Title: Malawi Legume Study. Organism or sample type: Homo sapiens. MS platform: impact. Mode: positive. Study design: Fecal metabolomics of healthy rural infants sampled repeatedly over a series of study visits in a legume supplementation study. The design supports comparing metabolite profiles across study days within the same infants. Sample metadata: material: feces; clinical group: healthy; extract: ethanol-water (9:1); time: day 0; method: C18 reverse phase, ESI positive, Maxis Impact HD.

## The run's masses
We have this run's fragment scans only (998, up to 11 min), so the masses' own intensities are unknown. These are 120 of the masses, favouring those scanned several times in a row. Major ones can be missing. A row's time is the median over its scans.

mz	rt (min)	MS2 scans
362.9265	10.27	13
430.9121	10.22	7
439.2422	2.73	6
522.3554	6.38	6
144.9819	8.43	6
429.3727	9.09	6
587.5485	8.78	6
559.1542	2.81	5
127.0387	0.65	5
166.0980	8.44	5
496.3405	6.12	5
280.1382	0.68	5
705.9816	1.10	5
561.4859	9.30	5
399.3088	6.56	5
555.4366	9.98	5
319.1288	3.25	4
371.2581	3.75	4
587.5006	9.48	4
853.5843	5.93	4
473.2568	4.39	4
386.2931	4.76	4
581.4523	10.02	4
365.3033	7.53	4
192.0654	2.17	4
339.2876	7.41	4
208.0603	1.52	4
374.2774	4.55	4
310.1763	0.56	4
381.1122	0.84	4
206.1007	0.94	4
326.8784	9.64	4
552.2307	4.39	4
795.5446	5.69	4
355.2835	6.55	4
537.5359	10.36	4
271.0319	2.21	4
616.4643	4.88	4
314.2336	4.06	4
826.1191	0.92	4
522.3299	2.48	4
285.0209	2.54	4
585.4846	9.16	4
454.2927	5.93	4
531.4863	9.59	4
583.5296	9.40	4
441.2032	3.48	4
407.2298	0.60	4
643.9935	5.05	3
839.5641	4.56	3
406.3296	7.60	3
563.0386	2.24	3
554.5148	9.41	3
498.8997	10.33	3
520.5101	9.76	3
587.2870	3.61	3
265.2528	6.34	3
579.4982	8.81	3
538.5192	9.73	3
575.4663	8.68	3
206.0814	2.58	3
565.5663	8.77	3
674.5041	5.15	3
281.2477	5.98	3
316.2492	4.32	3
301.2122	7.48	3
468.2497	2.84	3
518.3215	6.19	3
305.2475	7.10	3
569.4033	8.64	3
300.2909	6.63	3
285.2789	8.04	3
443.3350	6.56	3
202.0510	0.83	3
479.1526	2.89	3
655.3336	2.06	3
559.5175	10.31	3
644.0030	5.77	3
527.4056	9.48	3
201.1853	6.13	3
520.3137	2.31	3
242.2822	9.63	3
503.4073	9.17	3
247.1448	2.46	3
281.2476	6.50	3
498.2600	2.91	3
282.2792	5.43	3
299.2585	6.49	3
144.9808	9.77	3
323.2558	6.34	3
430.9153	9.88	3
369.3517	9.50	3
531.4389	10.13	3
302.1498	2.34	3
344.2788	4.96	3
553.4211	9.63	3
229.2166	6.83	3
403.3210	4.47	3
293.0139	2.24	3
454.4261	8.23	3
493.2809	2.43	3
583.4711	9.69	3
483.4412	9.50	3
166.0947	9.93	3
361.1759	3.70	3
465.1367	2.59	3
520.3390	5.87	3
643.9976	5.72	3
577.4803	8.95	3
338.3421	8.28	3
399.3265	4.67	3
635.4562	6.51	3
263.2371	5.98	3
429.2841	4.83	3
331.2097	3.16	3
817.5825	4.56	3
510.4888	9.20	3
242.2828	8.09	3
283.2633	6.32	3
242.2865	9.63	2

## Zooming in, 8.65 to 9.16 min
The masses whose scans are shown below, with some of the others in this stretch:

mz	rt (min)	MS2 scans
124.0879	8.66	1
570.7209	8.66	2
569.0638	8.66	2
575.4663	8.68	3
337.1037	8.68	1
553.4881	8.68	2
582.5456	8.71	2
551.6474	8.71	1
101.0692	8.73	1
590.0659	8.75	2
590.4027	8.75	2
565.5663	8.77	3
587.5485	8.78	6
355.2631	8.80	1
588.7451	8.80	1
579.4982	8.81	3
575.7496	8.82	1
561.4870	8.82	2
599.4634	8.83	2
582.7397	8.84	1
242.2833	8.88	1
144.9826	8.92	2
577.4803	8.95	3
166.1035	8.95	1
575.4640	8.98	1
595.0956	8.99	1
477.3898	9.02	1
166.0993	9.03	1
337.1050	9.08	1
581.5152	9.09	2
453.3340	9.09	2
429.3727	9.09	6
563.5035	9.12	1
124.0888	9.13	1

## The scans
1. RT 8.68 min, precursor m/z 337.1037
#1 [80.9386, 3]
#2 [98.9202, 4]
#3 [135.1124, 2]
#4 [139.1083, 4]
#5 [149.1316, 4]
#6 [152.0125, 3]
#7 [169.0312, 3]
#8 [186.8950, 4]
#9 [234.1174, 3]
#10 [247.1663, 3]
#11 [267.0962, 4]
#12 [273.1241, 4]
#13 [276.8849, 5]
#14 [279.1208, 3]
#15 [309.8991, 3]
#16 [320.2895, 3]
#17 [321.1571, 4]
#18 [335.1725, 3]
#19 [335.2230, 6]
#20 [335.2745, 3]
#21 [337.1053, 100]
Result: Best ion formula, uncertain: C18H18NaO5+. This scan alone may not settle the call.

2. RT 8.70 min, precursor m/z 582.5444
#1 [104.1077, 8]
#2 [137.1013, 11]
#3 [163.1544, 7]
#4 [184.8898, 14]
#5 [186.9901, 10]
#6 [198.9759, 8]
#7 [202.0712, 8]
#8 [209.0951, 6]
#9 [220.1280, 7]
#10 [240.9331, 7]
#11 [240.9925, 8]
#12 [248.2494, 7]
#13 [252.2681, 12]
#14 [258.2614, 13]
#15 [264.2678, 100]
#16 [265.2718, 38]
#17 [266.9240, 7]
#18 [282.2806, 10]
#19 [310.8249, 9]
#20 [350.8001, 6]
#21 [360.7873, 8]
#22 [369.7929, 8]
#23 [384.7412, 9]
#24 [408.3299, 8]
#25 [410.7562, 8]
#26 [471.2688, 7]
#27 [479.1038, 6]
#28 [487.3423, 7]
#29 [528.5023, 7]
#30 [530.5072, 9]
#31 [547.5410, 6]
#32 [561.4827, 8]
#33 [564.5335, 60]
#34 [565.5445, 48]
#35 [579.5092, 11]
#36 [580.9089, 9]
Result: Probably Cer 36:1;O3, C36H71NO4, as [M+H]+.
Assigned peaks:
564.5335 = C36H70NO3+ (H2O lost)
282.2806 = C18H36NO+
264.2678 = C18H34N+
252.2681 = C17H34N+
104.1077 = C5H14NO+

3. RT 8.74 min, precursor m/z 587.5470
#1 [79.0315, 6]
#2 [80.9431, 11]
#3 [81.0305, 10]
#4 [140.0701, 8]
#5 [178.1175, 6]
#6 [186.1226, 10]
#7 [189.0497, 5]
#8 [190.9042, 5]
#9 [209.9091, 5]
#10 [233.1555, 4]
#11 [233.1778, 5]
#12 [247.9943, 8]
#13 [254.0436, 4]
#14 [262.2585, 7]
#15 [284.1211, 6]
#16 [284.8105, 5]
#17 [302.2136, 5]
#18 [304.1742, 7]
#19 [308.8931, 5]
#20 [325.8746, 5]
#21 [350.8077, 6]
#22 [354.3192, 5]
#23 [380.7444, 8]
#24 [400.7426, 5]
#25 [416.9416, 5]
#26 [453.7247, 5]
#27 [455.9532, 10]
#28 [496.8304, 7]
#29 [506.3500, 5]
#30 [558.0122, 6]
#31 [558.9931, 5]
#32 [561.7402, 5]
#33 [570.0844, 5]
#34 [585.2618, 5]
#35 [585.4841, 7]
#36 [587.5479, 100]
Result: Best ion formula, uncertain: C36H72N2NaO2+. This ion alone may not settle the call.

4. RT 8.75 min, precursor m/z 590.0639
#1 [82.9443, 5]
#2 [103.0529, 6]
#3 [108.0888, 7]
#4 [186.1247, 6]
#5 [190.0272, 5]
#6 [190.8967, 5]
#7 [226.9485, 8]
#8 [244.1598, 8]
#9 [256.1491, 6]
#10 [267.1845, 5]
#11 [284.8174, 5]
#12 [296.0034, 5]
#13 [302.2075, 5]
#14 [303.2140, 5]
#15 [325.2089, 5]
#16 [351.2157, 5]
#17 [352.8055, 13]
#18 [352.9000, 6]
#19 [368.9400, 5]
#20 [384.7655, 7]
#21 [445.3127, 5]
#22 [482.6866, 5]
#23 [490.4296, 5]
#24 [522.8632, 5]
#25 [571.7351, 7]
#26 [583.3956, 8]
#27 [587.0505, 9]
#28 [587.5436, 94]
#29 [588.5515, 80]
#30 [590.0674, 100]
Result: Reads as inorganic or metal-containing ion. This scan alone may not settle the call.

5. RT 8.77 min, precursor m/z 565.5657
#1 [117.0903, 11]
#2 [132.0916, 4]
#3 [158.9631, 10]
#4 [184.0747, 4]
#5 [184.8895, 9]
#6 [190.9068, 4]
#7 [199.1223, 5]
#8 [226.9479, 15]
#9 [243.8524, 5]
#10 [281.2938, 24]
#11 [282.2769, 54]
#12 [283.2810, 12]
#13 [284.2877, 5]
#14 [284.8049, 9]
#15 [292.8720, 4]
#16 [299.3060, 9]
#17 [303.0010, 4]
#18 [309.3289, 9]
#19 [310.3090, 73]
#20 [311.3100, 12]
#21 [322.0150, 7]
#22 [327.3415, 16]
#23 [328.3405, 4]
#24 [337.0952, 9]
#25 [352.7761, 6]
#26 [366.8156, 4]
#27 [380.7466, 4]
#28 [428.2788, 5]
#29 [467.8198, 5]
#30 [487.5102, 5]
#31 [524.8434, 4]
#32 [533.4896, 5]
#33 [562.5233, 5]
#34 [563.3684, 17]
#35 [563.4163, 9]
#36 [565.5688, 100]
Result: Best ion formula, uncertain: C36H73N2O2+.

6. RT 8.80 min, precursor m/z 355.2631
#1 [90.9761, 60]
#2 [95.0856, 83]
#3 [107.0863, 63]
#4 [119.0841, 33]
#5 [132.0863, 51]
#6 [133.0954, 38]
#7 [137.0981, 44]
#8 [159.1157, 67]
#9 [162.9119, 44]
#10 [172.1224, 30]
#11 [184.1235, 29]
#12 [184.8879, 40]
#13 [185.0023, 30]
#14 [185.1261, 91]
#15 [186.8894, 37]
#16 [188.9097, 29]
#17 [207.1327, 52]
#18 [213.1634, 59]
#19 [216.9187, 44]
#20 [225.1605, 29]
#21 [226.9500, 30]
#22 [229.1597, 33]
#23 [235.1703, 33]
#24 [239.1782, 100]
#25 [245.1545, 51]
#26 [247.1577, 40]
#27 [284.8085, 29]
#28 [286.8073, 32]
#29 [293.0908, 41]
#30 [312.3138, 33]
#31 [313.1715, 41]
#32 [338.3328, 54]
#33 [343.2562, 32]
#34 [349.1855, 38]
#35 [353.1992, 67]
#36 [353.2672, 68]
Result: Best ion formula, uncertain: C24H35O2+.

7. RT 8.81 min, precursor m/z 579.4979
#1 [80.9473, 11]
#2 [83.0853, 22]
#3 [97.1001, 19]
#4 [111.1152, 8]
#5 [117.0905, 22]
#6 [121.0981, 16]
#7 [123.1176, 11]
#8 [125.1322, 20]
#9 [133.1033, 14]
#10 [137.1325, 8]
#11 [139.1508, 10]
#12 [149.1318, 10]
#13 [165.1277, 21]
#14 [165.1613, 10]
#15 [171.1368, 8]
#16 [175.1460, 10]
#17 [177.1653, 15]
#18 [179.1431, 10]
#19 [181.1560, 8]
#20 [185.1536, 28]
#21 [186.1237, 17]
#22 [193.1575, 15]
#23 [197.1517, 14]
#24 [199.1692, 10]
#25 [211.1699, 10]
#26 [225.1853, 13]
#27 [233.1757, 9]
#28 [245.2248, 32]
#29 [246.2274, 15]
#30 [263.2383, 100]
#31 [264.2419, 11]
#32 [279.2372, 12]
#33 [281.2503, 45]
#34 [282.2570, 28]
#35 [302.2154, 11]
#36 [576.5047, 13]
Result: Best ion formula, uncertain: C36H67O5+. This scan alone may not settle the call.
Assigned peaks:
263.2383 = C18H31O+
233.1757 = C12H25O4+
225.1853 = C14H25O2+
211.1699 = C13H23O2+
199.1692 = C12H23O2+
185.1536 = C11H21O2+
179.1431 = C12H19O+
165.1277 = C11H17O+
149.1318 = C11H17+
137.1325 = C10H17+
125.1322 = C9H17+
123.1176 = C9H15+
117.0905 = C6H13O2+
83.0853 = C6H11+
Chance of each structure for C36H66O5 [M+H]+:
0.12 CCCCCCC(O)CC=CCCCCCCCC(=O)OC(CC=CCCCCCCCC(=O)O)CCCCCC
0.06 CCCCCCC(O)CC=CCCCCCCCC(=O)OC(=O)CCCCCCCC=CCC(O)CCCCCC
0.04 CCCCCC=CCC(CCCCCCCCC(=O)O)OC(CC=CCCCCC)CCCCCCCCC(=O)O
0.78 none of these

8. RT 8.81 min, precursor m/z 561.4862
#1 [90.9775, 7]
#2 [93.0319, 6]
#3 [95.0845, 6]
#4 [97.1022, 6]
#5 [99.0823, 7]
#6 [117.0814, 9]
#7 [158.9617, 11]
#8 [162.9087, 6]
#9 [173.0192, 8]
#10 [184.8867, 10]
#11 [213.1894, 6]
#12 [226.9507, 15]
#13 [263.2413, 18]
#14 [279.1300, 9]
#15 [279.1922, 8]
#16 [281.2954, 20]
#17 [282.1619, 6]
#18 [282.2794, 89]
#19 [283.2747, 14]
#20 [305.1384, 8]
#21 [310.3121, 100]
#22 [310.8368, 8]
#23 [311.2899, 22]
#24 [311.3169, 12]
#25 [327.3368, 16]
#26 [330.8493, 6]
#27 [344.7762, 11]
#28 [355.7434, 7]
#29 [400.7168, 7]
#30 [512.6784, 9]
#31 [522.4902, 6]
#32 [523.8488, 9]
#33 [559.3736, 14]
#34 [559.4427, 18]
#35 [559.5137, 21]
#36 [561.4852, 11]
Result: Best ion formula, uncertain: C36H65O4+. This scan alone may not settle the call. Some main peaks are unassigned, so the spectrum may be mixed.

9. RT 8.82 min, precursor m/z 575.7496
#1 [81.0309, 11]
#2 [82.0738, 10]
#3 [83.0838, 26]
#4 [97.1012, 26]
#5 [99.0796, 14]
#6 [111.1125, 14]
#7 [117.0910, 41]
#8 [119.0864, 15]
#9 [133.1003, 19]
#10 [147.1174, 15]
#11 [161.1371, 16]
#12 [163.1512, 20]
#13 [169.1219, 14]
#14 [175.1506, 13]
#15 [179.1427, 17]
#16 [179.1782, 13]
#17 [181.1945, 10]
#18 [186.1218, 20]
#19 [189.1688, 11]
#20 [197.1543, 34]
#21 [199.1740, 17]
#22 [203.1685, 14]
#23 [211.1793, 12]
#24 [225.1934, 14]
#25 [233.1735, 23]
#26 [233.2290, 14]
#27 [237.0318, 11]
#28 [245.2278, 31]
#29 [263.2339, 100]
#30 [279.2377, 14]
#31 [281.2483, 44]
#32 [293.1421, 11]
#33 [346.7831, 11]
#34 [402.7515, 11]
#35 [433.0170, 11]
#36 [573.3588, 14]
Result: Small ions: 147.1174 C11H15+, 119.0864 C9H11+, 97.1012 C7H13+. No formula scored well. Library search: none.

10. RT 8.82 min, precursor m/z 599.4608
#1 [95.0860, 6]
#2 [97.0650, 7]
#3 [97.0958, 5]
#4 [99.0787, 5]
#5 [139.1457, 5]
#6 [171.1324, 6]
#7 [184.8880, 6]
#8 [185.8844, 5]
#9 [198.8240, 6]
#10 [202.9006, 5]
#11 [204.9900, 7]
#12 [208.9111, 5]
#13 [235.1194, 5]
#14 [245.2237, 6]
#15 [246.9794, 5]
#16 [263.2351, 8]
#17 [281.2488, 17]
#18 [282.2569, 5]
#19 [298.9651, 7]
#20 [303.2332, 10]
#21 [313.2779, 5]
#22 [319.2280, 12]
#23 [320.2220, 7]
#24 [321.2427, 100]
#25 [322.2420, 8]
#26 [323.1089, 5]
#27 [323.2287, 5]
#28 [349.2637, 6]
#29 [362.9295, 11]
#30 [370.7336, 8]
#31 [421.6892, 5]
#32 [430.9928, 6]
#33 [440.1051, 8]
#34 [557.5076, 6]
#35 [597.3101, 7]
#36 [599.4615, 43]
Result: Ion C36H64NaO5+, likely [M+Na]+ of C36H64O5; structure open. This scan alone may not settle the call.
Assigned peaks:
599.4615 = precursor
321.2427 = C20H33O3+
319.2280 = C20H31O3+
303.2332 = C20H31O2+
281.2488 = C18H33O2+
263.2351 = C16H32NaO+
97.0650 = C6H9O+
95.0860 = C7H11+

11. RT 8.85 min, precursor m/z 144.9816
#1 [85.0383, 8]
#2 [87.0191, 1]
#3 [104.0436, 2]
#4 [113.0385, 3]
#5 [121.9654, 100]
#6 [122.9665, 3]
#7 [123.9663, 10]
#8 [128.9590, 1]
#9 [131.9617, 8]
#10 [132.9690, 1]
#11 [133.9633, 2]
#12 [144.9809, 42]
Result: Reads as inorganic or metal-containing ion.

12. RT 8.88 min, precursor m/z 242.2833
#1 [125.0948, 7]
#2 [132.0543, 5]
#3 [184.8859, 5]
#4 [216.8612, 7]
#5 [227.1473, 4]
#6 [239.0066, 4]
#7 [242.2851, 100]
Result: Composition C16H36N+; not identified further. This scan alone may not settle the call.

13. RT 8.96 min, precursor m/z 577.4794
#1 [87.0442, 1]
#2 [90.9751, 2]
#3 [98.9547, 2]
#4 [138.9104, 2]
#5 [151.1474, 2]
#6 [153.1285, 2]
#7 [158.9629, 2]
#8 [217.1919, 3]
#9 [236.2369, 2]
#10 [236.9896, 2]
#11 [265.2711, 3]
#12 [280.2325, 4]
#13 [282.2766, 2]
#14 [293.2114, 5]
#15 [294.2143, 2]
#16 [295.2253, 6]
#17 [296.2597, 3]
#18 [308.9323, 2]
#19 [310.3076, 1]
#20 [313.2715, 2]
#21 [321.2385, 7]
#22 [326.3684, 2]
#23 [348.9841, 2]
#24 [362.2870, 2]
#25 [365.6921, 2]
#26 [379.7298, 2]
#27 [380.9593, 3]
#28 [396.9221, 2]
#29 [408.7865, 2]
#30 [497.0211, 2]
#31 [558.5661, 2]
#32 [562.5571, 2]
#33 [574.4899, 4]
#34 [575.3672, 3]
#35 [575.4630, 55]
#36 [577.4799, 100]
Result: Best ion formula, uncertain: C36H65O5+. This scan alone may not settle the call.

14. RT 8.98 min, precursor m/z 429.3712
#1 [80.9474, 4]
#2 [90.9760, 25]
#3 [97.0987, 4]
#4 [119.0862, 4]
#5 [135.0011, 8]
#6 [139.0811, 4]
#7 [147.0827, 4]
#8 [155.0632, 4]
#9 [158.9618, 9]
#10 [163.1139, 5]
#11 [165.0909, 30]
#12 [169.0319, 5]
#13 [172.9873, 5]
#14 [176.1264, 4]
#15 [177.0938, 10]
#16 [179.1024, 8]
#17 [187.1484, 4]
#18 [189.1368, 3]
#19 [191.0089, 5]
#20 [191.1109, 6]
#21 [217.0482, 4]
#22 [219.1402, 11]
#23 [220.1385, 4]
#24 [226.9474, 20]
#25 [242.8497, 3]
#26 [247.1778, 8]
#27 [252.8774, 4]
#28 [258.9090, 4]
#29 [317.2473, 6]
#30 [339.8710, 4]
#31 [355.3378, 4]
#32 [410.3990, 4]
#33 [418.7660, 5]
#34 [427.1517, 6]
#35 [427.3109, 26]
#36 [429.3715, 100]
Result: Composition C29H49O2+; not identified further. This scan alone may not settle the call.

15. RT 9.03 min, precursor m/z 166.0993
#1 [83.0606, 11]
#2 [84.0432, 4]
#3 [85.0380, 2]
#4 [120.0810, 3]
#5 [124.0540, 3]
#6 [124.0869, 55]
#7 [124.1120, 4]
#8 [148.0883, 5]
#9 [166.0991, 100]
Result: Small ions: 124.0869 C6H10N3+, 120.0810 C8H10N+, 83.0606 C4H7N2+. No formula scored well. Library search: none.

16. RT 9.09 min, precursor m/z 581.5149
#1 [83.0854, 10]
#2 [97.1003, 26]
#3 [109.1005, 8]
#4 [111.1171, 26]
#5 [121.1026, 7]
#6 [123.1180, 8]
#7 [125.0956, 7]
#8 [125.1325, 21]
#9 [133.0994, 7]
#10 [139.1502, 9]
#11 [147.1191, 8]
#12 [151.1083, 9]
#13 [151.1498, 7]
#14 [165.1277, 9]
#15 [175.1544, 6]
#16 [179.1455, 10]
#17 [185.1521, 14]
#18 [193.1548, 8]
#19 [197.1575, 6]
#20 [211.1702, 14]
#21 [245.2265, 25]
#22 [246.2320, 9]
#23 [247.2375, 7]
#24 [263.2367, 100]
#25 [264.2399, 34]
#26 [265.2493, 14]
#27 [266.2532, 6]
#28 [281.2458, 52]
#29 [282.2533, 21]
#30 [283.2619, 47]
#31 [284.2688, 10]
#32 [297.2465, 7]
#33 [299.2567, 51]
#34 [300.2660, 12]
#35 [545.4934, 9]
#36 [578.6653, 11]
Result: [M+H]+ of C36H68O5; a weak lead is 12-[(Z,12R)-12-hydroxyoctadec-9-enoyl]oxyoctadecanoic acid, CCCCCCC(O)CC=CCCCCCCCC(=O)OC(CCCCCC)CCCCCCCCCCC(=O)O or something close to it. Class: Fatty Acyls.
Assigned peaks:
545.4934 = C36H65O3+ (2 H2O lost)
299.2567 = C18H35O3+
283.2619 = C18H35O2+
263.2367 = C18H31O+
245.2265 = C18H29+
211.1702 = C13H23O2+
165.1277 = C11H17O+
125.1325 = C9H17+
125.0956 = C8H13O+
111.1171 = C8H15+
109.1005 = C8H13+
97.1003 = C7H13+
83.0854 = C6H11+
Chance of each structure for C36H68O5 [M+H]+:
0.24 12-[(Z,12R)-12-hydroxyoctadec-9-enoyl]oxyoctadecanoic acid, CCCCCCC(O)CC=CCCCCCCCC(=O)OC(CCCCCC)CCCCCCCCCCC(=O)O
0.76 none of these

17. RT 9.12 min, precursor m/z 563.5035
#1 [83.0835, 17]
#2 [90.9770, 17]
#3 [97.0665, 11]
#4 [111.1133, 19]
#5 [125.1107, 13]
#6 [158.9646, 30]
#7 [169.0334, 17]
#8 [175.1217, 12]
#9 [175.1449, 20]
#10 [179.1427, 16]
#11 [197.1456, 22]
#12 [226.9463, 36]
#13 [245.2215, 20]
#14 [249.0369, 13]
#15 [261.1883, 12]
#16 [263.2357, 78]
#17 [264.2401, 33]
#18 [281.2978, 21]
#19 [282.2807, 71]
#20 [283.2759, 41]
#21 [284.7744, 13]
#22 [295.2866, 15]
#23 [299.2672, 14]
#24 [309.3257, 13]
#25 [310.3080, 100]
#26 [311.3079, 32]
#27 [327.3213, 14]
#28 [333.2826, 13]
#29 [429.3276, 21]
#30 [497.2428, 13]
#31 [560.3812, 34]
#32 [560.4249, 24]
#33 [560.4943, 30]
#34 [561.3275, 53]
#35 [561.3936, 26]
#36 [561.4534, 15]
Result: Composition C36H67O4+; not identified further. This scan alone may not settle the call. Some main peaks are unassigned, so the spectrum may be mixed.

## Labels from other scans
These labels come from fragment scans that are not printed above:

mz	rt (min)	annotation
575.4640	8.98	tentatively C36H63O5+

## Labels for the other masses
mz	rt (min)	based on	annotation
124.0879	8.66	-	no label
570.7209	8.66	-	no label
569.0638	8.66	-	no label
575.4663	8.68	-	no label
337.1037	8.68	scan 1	tentatively C18H18NaO5+
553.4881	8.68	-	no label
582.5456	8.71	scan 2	likely Cer 36:1;O3, C36H71NO4 [M+H]+
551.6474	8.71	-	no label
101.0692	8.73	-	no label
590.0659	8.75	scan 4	probably an inorganic or metal-containing ion
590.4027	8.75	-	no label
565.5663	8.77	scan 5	tentatively C36H73N2O2+
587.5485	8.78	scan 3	tentatively C36H72N2NaO2+
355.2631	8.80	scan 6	tentatively C24H35O2+
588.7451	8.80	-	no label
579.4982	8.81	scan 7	tentatively C36H67O5+
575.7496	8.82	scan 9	no label
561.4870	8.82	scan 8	tentatively C36H65O4+ (the spectrum may be mixed)
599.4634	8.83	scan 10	probably C36H64O5 [M+Na]+
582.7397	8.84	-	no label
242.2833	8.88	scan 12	probably C16H36N+
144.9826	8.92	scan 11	probably an inorganic or metal-containing ion
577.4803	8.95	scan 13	tentatively C36H65O5+
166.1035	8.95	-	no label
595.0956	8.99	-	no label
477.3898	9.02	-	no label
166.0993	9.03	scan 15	no label
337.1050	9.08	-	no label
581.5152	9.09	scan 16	tentatively 12-[(Z,12R)-12-hydroxyoctadec-9-enoyl]oxyoctadecanoic acid or an isomer, C36H68O5 [M+H]+
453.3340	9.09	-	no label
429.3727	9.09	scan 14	probably C29H49O2+
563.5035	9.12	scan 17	probably C36H67O4+ (the spectrum may be mixed)
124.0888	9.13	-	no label